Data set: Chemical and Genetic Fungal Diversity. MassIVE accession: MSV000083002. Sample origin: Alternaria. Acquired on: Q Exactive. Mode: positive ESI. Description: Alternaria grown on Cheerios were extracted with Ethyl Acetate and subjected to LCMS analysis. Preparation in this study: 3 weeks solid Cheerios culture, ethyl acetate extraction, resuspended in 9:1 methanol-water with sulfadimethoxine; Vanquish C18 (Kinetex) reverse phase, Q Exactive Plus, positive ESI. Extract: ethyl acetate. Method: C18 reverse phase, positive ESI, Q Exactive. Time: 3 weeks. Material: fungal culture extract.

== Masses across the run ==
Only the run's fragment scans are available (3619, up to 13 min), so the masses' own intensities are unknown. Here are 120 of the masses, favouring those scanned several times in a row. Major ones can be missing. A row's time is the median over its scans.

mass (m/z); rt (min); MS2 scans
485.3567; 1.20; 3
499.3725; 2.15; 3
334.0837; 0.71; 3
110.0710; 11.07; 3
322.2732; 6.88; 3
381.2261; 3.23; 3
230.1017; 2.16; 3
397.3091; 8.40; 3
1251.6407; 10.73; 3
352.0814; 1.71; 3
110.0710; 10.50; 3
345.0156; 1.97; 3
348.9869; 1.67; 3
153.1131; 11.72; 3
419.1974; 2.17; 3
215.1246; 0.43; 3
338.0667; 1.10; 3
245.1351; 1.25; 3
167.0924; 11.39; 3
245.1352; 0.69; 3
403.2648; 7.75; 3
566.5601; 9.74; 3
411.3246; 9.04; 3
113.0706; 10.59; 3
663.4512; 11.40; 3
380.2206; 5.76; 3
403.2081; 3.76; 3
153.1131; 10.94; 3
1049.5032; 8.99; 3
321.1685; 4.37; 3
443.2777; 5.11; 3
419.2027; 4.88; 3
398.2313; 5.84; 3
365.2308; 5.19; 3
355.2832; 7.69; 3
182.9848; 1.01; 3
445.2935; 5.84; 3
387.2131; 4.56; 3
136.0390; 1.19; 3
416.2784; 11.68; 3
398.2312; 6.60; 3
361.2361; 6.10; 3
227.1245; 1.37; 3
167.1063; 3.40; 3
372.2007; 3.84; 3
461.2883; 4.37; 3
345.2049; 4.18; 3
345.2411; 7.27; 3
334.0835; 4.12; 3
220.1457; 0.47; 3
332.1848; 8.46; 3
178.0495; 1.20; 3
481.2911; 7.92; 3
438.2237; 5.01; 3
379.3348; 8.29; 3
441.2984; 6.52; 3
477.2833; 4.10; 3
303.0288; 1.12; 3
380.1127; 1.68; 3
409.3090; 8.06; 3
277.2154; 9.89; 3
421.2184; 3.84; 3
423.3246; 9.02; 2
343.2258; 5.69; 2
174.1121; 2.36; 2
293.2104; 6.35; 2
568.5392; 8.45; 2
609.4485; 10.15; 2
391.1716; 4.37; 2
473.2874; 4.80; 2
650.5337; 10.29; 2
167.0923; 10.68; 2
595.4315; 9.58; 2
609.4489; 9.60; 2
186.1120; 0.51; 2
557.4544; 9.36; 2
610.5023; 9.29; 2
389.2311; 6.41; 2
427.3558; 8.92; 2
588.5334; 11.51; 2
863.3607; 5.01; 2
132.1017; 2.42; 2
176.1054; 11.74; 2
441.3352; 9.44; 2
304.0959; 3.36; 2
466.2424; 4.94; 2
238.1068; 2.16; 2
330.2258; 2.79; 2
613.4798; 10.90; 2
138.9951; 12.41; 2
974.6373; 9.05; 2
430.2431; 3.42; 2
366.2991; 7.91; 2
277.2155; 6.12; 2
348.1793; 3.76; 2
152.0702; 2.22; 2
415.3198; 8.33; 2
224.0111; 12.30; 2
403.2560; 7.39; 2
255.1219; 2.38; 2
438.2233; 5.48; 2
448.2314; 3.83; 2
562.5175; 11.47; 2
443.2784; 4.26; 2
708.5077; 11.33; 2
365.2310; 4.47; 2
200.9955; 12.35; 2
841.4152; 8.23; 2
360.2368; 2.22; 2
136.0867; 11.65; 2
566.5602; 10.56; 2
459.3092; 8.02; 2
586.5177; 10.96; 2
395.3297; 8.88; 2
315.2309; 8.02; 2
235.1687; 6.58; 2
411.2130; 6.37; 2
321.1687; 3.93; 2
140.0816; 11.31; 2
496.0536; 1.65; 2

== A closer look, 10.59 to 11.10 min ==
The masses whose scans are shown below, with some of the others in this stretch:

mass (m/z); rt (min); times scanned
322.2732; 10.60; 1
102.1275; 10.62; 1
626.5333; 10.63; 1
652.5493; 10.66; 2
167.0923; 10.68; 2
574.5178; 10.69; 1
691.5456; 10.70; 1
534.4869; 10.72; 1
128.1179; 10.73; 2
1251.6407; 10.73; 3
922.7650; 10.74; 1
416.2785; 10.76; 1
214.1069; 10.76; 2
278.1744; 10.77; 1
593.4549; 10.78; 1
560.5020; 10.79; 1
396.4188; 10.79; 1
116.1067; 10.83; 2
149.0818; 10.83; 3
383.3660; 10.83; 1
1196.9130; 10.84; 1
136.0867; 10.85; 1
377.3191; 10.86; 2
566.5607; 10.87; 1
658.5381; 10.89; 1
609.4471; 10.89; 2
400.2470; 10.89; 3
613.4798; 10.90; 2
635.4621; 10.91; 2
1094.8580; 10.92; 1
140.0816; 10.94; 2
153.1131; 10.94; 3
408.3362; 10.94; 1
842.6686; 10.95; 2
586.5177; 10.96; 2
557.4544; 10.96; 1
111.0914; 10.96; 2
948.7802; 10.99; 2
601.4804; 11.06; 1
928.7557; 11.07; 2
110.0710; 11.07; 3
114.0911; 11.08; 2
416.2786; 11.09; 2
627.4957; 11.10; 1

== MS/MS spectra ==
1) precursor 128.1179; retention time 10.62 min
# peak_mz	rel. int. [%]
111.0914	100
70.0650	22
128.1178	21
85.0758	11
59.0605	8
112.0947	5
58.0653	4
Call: The ion is C6H14N3+. Confidence 1.00.
Fragment ions:
  58.0653 C3H8N+ (loss of C3H6N2)
  59.0605 C2H7N2+ (loss of C4H7N)
  70.0650 C4H8N+ (loss of C2H6N2)
  85.0758 C4H9N2+ (loss of C2H5N)
  111.0914 C6H11N2+ (loss of NH3)
  128.1178 C6H14N3+ (precursor)
Chance of each structure for C6H13N3 [M+H]+:
  2-(2-methyl-4,5-dihydroimidazol-1-yl)ethanamine, CC1=NCCN1CCN (0.10)
  none of these (0.90)

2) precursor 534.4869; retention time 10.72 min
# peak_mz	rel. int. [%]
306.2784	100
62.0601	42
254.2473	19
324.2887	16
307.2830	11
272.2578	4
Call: C34H64NO3+; most likely C34H63NO3 as [M+H]+. No structure assigned. Confidence 0.86. Class: Fatty Acyls.
Fragment ions:
  62.0601 C2H8NO+
  254.2473 C16H32NO+
  272.2578 C16H34NO2+
  306.2784 C20H36NO+
  324.2887 C20H38NO2+
Chance of each structure for C34H63NO3 [M+H]+:
  CCCCCC=CCC=CCCCCCCCC(=O)NCCOC(=O)CCCCCCCCCCCCC (in silico) (0.17)
  CCCCCC=CCC=CCCCCCCCC(=O)OCCNC(=O)CCCCCCCCCCCCC (in silico) (0.03)
  none of these (0.80)

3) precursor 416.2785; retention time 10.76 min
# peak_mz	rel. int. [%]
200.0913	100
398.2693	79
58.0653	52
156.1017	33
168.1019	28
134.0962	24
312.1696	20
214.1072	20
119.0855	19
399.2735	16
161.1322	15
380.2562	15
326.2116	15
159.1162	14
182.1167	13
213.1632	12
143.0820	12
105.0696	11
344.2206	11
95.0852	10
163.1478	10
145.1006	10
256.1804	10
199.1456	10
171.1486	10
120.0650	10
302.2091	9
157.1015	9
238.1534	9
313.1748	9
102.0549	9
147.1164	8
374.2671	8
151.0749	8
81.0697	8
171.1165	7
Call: C25H38NO4+; most likely C25H37NO4 as [M+H]+. No structure assigned. Confidence 0.96.
Fragment ions:
  58.0653 C3H8N+
  81.0697 C6H9+
  95.0852 C7H11+
  102.0549 C4H8NO2+
  105.0696 C8H9+
  119.0855 C9H11+
  120.0650 C4H10NO3+
  134.0962 C9H12N+
  145.1006 C11H13+
  147.1164 C11H15+
  151.0749 C9H11O2+
  156.1017 C8H14NO2+
  157.1015 C12H13+
  159.1162 C12H15+
  161.1322 C12H17+
  163.1478 C12H19+
  168.1019 C9H14NO2+
  171.1165 C13H15+
  182.1167 C10H16NO2+
  200.0913 C9H14NO4+
  213.1632 C16H21+
  214.1072 C10H16NO4+
  326.2116 C21H28NO2+ (loss of C4H10O2)
  344.2206 C21H30NO3+ (loss of C4H8O)
  374.2671 C23H36NO3+ (loss of C2H2O)
  380.2562 C25H34NO2+ (loss of 2 H2O)
  398.2693 C25H36NO3+ (loss of H2O)
Chance of each structure for C25H37NO4 [M+H]+:
  CC1CC(C)C2C(C=CC(C3(C)OC3C)C2C(=O)C2=C(O)C(C(C)C)N(C)C2=O)C1 (0.27)
  none of these (0.73)

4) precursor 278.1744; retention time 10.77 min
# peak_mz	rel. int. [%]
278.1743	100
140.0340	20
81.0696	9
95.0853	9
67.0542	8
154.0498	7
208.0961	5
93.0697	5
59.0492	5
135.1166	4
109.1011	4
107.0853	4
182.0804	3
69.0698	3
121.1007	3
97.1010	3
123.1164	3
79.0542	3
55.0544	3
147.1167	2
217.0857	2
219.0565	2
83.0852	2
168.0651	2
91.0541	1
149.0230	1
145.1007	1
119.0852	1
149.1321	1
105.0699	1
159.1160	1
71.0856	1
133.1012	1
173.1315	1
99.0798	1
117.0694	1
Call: C16H24NO3+; most likely C16H23NO3 as [M+H]+. No structure assigned. Confidence 0.98.
Fragment ions:
  55.0544 C4H7+
  59.0492 C3H7O+
  67.0542 C5H7+
  69.0698 C5H9+
  71.0856 C5H11+
  79.0542 C6H7+ (loss of C10H17NO3)
  81.0696 C6H9+ (loss of C10H15NO3)
  83.0852 C6H11+ (loss of C10H13NO3)
  91.0541 C7H7+ (loss of C9H17NO3)
  93.0697 C7H9+ (loss of C9H15NO3)
  95.0853 C7H11+ (loss of C9H13NO3)
  97.1010 C7H13+ (loss of C9H11NO3)
  99.0798 C6H11O+ (loss of C10H13NO2)
  105.0699 C8H9+ (loss of C8H15NO3)
  107.0853 C8H11+ (loss of C8H13NO3)
  109.1011 C8H13+ (loss of C8H11NO3)
  117.0694 C9H9+ (loss of C7H15NO3)
  119.0852 C9H11+ (loss of C7H13NO3)
  123.1164 C9H15+ (loss of C7H9NO3)
  133.1012 C10H13+ (loss of C6H11NO3)
  135.1166 C10H15+ (loss of C6H9NO3)
  140.0340 C6H6NO3+ (loss of C10H18)
  145.1007 C11H13+ (loss of C5H11NO3)
  147.1167 C11H15+ (loss of C5H9NO3)
  149.0230 C8H5O3+ (loss of C8H19N)
  149.1321 C11H17+ (loss of C5H7NO3)
  154.0498 C7H8NO3+ (loss of C9H16)
  159.1160 C12H15+ (loss of C4H9NO3)
  168.0651 C8H10NO3+ (loss of C8H14)
  173.1315 C13H17+ (loss of C3H7NO3)
  182.0804 C9H12NO3+ (loss of C7H12)
  208.0961 C11H14NO3+ (loss of C5H10)
  278.1743 C16H24NO3+ (precursor)
Chance of each structure for C16H23NO3 [M+H]+:
  Cordypyridone B, C=CC1(C)CC(C)CC(C)C1c1c(O)ccn(O)c1=O (0.18)
  CC1CC(C)C2c3c(ccn(O)c3=O)OC(C)C2(C)C1 (0.08)
  Asperpyridone A, COn1ccc2c(c1=O)C1C(C)CC(C)CC1C(C)O2 (0.04)
  Hypocrellutin A, CC1CC(C)C2c3c(ccn(O)c3=O)OC(C)(C1)C2C (0.04)
  Methyl pyridoxatin, C=CC1CC(C)CC(C)C1c1c(O)ccn(OC)c1=O (0.03)
  none of these (0.63)

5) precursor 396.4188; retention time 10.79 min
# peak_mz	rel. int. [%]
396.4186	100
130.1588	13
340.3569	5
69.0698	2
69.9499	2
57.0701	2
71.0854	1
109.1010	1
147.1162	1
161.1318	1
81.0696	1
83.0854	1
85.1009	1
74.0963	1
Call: C26H54NO+; most likely C26H53NO as [M+H]+. No structure assigned. Confidence 0.95. Class: Fatty Acyls.
Fragment ions:
  57.0701 C4H9+
  69.0698 C5H9+
  71.0854 C5H11+
  74.0963 C4H12N+
  81.0696 C6H9+
  83.0854 C6H11+
  85.1009 C6H13+
  109.1010 C8H13+
  130.1588 C8H20N+
  340.3569 C22H46NO+ (loss of C4H8)
  396.4186 C26H54NO+ (precursor)
Chance of each structure for C26H53NO [M+H]+:
  N,N-dibutyloctadecanamide, CCCCCCCCCCCCCCCCCC(=O)N(CCCC)CCCC (0.35)
  N,N-bis(2-methylpropyl)octadecanamide, CCCCCCCCCCCCCCCCCC(=O)N(CC(C)C)CC(C)C (0.07)
  none of these (0.58)

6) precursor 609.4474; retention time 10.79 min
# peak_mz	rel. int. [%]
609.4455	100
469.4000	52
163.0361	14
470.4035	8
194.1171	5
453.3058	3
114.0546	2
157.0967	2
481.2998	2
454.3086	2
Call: The ion is C37H62NaO5+. This ion alone may not settle the call. Confidence 0.93.
Fragment ions:
  163.0361 C7H8NaO3+
  469.4000 C30H54NaO2+ (loss of C7H8O3)
  609.4455 C37H62NaO5+ (precursor)

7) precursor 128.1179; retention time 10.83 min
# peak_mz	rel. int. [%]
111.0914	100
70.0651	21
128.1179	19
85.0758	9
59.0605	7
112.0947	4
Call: The ion is C6H14N3+. Confidence 1.00.
Fragment ions:
  59.0605 C2H7N2+ (loss of C4H7N)
  70.0651 C4H8N+ (loss of C2H6N2)
  85.0758 C4H9N2+ (loss of C2H5N)
  111.0914 C6H11N2+ (loss of NH3)
  128.1179 C6H14N3+ (precursor)
Chance of each structure for C6H13N3 [M+H]+:
  2-(2-methyl-4,5-dihydroimidazol-1-yl)ethanamine, CC1=NCCN1CCN (0.10)
  none of these (0.90)

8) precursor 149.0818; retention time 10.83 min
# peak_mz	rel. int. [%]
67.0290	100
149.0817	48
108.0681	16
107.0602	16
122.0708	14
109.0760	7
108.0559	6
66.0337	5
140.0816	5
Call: The ion is C7H9N4+. Confidence 1.00.
Fragment ions:
  66.0337 C4H4N+ (loss of C3H5N3)
  67.0290 C3H3N2+ (loss of C4H6N2)
  107.0602 C6H7N2+ (loss of CH2N2)
  108.0559 C5H6N3+ (loss of C2H3N)
  108.0681 C6H8N2+•
  109.0760 C6H9N2+ (loss of CN2)
  122.0708 C6H8N3+ (loss of HCN)
  149.0817 C7H9N4+ (precursor)

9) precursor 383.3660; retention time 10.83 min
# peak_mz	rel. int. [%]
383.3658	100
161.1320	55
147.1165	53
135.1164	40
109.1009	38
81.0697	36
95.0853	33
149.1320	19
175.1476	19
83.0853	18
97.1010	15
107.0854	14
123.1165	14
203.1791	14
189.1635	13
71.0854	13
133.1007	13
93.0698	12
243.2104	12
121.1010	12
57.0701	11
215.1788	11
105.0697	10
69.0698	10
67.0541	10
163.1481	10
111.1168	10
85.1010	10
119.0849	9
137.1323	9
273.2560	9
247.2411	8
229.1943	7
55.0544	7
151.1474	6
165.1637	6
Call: The ion is C28H47+. Confidence 1.00. Class: Steroids and steroid derivatives.
Fragment ions:
  55.0544 C4H7+
  57.0701 C4H9+
  67.0541 C5H7+
  69.0698 C5H9+
  71.0854 C5H11+
  81.0697 C6H9+
  83.0853 C6H11+
  85.1010 C6H13+
  93.0698 C7H9+
  95.0853 C7H11+
  97.1010 C7H13+
  105.0697 C8H9+
  107.0854 C8H11+
  109.1009 C8H13+
  111.1168 C8H15+
  119.0849 C9H11+
  123.1165 C9H15+
  133.1007 C10H13+
  135.1164 C10H15+
  137.1323 C10H17+
  147.1165 C11H15+
  149.1320 C11H17+
  151.1474 C11H19+
  161.1320 C12H17+
  163.1481 C12H19+
  165.1637 C12H21+
  175.1476 C13H19+
  189.1635 C14H21+ (loss of C14H26)
  203.1791 C15H23+ (loss of C13H24)
  215.1788 C16H23+ (loss of C12H24)
  229.1943 C17H25+ (loss of C11H22)
  243.2104 C18H27+ (loss of C10H20)
  247.2411 C18H31+ (loss of C10H16)
  273.2560 C20H33+ (loss of C8H14)
  383.3658 C28H47+ (precursor)

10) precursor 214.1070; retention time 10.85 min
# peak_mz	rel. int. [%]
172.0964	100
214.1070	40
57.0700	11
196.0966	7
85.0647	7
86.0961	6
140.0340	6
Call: The ion is C10H16NO4+. Confidence 1.00.
Fragment ions:
  57.0700 C4H9+ (loss of C6H7NO4)
  85.0647 C5H9O+ (loss of C5H7NO3)
  86.0961 C5H12N+ (loss of C5H4O4)
  140.0340 C6H6NO3+ (loss of C4H10O)
  172.0964 C8H14NO3+ (loss of C2H2O)
  196.0966 C10H14NO3+ (loss of H2O)
  214.1070 C10H16NO4+ (precursor)

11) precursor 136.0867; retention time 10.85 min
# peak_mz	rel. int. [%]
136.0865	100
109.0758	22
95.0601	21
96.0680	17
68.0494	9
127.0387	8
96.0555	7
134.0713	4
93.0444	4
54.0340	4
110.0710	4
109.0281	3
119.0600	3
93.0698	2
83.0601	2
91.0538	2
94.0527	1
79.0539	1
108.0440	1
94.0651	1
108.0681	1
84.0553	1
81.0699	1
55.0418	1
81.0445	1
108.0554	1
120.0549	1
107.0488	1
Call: The ion is C7H10N3+. Confidence 1.00.
Fragment ions:
  54.0340 C3H4N+ (loss of C4H6N2)
  68.0494 C4H6N+ (loss of C3H4N2)
  79.0539 C6H7+ (loss of CH3N3)
  81.0445 C4H5N2+ (loss of C3H5N)
  81.0699 C6H9+ (loss of CHN3)
  83.0601 C4H7N2+ (loss of C3H3N)
  84.0553 C3H6N3+ (loss of C4H4)
  93.0444 C5H5N2+ (loss of C2H5N)
  94.0651 C6H8N+ (loss of CH2N2)
  95.0601 C5H7N2+ (loss of C2H3N)
  96.0555 C4H6N3+ (loss of C3H4)
  108.0554 C5H6N3+ (loss of C2H4)
  109.0758 C6H9N2+ (loss of HCN)
  110.0710 C5H8N3+ (loss of C2H2)
  119.0600 C7H7N2+ (loss of NH3)
  120.0549 C6H6N3+ (loss of CH4)
  136.0865 C7H10N3+ (precursor)

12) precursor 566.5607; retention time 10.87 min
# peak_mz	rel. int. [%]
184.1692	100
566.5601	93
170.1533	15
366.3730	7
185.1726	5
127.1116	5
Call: C35H72N3O2+; most likely C35H71N3O2 as [M+H]+. No structure assigned. Confidence 0.88.
Fragment ions:
  127.1116 C8H15O+
  170.1533 C10H20NO+
  184.1692 C11H22NO+
  366.3730 C24H48NO+
  566.5601 C35H72N3O2+ (precursor)
Chance of each structure for C35H71N3O2 [M+H]+:
  CCCCCCCCCCCCCCCCCCCC(=O)NCCCCNCCCNC(=O)CCCCCCC (in silico) (0.14)
  none of these (0.86)

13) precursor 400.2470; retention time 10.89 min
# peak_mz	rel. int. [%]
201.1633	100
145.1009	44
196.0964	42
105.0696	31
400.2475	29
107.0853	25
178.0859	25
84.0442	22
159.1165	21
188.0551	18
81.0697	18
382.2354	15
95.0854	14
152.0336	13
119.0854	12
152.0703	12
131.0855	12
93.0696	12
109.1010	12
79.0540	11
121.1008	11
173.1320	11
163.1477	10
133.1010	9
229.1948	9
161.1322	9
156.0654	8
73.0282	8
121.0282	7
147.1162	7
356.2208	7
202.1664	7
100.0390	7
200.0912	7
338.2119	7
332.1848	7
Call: [M+H]+ of C24H33NO4. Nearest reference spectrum Altersetin, CC=CC=CC1C=CC2CC(C)CCC2C1(C)C(O)=C1C(=O)C(C(C)O)N=C1O; the fit is partial, so an isomer is as likely. The isomer CC=CC=CC1C=CC2CC(C)CCC2C1(C)C(=O)c1c(O)[nH]c(C(C)O)c1O fits about as well.
Fragment ions:
  79.0540 C6H7+
  81.0697 C6H9+
  84.0442 C4H6NO+
  93.0696 C7H9+
  95.0854 C7H11+
  105.0696 C8H9+
  107.0853 C8H11+
  109.1010 C8H13+
  119.0854 C9H11+
  121.0282 C7H5O2+
  131.0855 C10H11+
  133.1010 C10H13+
  145.1009 C11H13+
  147.1162 C11H15+
  152.0336 C7H6NO3+
  152.0703 C8H10NO2+
  156.0654 C7H10NO3+
  159.1165 C12H15+
  161.1322 C12H17+
  163.1477 C12H19+
  173.1320 C13H17+
  178.0859 C10H12NO2+
  196.0964 C10H14NO3+
  201.1633 C15H21+ (loss of C9H13NO4)
  332.1848 C19H26NO4+ (loss of C5H8)
  382.2354 C24H32NO3+ (loss of H2O)
  400.2475 C24H34NO4+ (precursor)

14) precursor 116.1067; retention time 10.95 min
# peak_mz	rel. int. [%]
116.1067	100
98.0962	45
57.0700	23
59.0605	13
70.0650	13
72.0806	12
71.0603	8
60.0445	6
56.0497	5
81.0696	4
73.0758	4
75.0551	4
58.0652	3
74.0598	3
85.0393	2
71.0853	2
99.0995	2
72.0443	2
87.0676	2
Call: The ion is C6H14NO+. Confidence 1.00.
Fragment ions:
  56.0497 C3H6N+ (loss of C3H8O)
  57.0700 C4H9+ (loss of C2H5NO)
  58.0652 C3H8N+ (loss of C3H6O)
  60.0445 C2H6NO+ (loss of C4H8)
  70.0650 C4H8N+ (loss of C2H6O)
  71.0853 C5H11+ (loss of CH3NO)
  72.0443 C3H6NO+ (loss of C3H8)
  72.0806 C4H10N+ (loss of C2H4O)
  74.0598 C3H8NO+ (loss of C3H6)
  81.0696 C6H9+ (loss of H2O + NH3)
  98.0962 C6H12N+ (loss of H2O)
  116.1067 C6H14NO+ (precursor)

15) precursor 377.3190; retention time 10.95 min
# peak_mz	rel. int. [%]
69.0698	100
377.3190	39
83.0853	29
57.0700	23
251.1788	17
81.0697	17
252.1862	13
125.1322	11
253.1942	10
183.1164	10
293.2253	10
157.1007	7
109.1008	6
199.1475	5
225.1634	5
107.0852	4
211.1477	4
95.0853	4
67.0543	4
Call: The ion is C28H41+. Confidence 1.00. Class: Steroids and steroid derivatives.
Fragment ions:
  57.0700 C4H9+
  67.0543 C5H7+
  69.0698 C5H9+
  81.0697 C6H9+
  83.0853 C6H11+
  95.0853 C7H11+
  107.0852 C8H11+
  109.1008 C8H13+
  125.1322 C9H17+
  157.1007 C12H13+
  183.1164 C14H15+ (loss of C14H26)
  199.1475 C15H19+ (loss of C13H22)
  211.1477 C16H19+ (loss of C12H22)
  225.1634 C17H21+ (loss of C11H20)
  251.1788 C19H23+ (loss of C9H18)
  252.1862 C19H24+•
  253.1942 C19H25+ (loss of C9H16)
  293.2253 C22H29+ (loss of C6H12)
  377.3190 C28H41+ (precursor)

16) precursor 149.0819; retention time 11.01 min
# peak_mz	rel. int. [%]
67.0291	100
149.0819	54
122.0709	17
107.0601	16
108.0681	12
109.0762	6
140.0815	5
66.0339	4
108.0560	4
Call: The ion is C7H9N4+. Confidence 1.00.
Fragment ions:
  66.0339 C4H4N+ (loss of C3H5N3)
  67.0291 C3H3N2+ (loss of C4H6N2)
  107.0601 C6H7N2+ (loss of CH2N2)
  108.0560 C5H6N3+ (loss of C2H3N)
  108.0681 C6H8N2+•
  109.0762 C6H9N2+ (loss of CN2)
  122.0709 C6H8N3+ (loss of HCN)
  149.0819 C7H9N4+ (precursor)

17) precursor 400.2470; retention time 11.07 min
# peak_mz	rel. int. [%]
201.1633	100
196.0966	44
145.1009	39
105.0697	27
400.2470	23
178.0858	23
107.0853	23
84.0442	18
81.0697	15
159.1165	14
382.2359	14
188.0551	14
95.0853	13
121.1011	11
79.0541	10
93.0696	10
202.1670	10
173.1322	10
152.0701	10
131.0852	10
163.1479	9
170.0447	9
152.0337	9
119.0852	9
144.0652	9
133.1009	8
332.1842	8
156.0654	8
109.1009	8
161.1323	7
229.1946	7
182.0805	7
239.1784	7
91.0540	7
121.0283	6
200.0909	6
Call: [M+H]+ of C24H33NO4. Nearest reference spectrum Altersetin, CC=CC=CC1C=CC2CC(C)CCC2C1(C)C(O)=C1C(=O)C(C(C)O)N=C1O; the fit is partial, so an isomer is as likely. Alternative with the same formula: CC=CC=CC1C=CC2CC(C)CCC2C1(C)C(=O)c1c(O)[nH]c(C(C)O)c1O.
Fragment ions:
  79.0541 C6H7+
  81.0697 C6H9+
  84.0442 C4H6NO+
  91.0540 C7H7+
  93.0696 C7H9+
  95.0853 C7H11+
  105.0697 C8H9+
  107.0853 C8H11+
  109.1009 C8H13+
  119.0852 C9H11+
  121.0283 C7H5O2+
  131.0852 C10H11+
  133.1009 C10H13+
  145.1009 C11H13+
  152.0337 C7H6NO3+
  152.0701 C8H10NO2+
  156.0654 C7H10NO3+
  159.1165 C12H15+
  161.1323 C12H17+
  163.1479 C12H19+
  170.0447 C7H8NO4+
  173.1322 C13H17+
  178.0858 C10H12NO2+
  182.0805 C9H12NO3+
  196.0966 C10H14NO3+
  201.1633 C15H21+ (loss of C9H13NO4)
  332.1842 C19H26NO4+ (loss of C5H8)
  382.2359 C24H32NO3+ (loss of H2O)
  400.2470 C24H34NO4+ (precursor)

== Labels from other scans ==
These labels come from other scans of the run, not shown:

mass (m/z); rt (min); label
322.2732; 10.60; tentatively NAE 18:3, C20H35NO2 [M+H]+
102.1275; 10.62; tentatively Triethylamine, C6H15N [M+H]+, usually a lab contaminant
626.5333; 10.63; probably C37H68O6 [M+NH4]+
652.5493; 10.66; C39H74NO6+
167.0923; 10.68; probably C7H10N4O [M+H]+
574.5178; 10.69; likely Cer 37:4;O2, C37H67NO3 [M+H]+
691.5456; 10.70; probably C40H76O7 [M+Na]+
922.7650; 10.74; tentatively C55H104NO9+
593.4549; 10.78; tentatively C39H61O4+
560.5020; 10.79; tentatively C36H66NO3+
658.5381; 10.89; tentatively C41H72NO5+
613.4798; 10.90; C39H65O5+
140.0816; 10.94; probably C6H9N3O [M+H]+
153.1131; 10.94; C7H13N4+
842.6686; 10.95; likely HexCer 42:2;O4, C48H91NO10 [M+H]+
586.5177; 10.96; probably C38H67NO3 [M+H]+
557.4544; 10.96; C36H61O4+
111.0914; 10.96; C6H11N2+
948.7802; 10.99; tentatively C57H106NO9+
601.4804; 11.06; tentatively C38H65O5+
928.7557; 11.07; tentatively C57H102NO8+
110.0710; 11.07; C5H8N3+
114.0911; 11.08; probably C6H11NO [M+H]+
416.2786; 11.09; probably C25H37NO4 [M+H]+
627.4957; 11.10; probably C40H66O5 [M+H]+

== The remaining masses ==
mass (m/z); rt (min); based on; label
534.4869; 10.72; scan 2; probably C34H63NO3 [M+H]+
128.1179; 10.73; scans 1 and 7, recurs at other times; C6H14N3+ (perhaps background, or a peak's tail)
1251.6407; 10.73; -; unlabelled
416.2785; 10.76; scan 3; probably C25H37NO4 [M+H]+
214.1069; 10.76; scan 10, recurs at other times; C10H16NO4+ (perhaps background, or a peak's tail)
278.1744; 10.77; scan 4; probably C16H23NO3 [M+H]+
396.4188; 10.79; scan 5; probably C26H53NO [M+H]+
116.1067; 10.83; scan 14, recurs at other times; C6H14NO+ (perhaps background, or a peak's tail)
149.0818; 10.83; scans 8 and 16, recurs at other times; C7H9N4+ (perhaps background, or a peak's tail)
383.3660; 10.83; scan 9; C28H47+
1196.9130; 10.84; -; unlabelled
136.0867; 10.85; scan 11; C7H10N3+
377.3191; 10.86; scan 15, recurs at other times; C28H41+ (perhaps background, or a peak's tail)
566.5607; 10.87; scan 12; probably C35H71N3O2 [M+H]+
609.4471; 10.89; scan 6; probably C37H62NaO5+
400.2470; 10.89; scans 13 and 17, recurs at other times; tentatively Altersetin or an isomer, C24H33NO4 [M+H]+ (perhaps background, or a peak's tail)
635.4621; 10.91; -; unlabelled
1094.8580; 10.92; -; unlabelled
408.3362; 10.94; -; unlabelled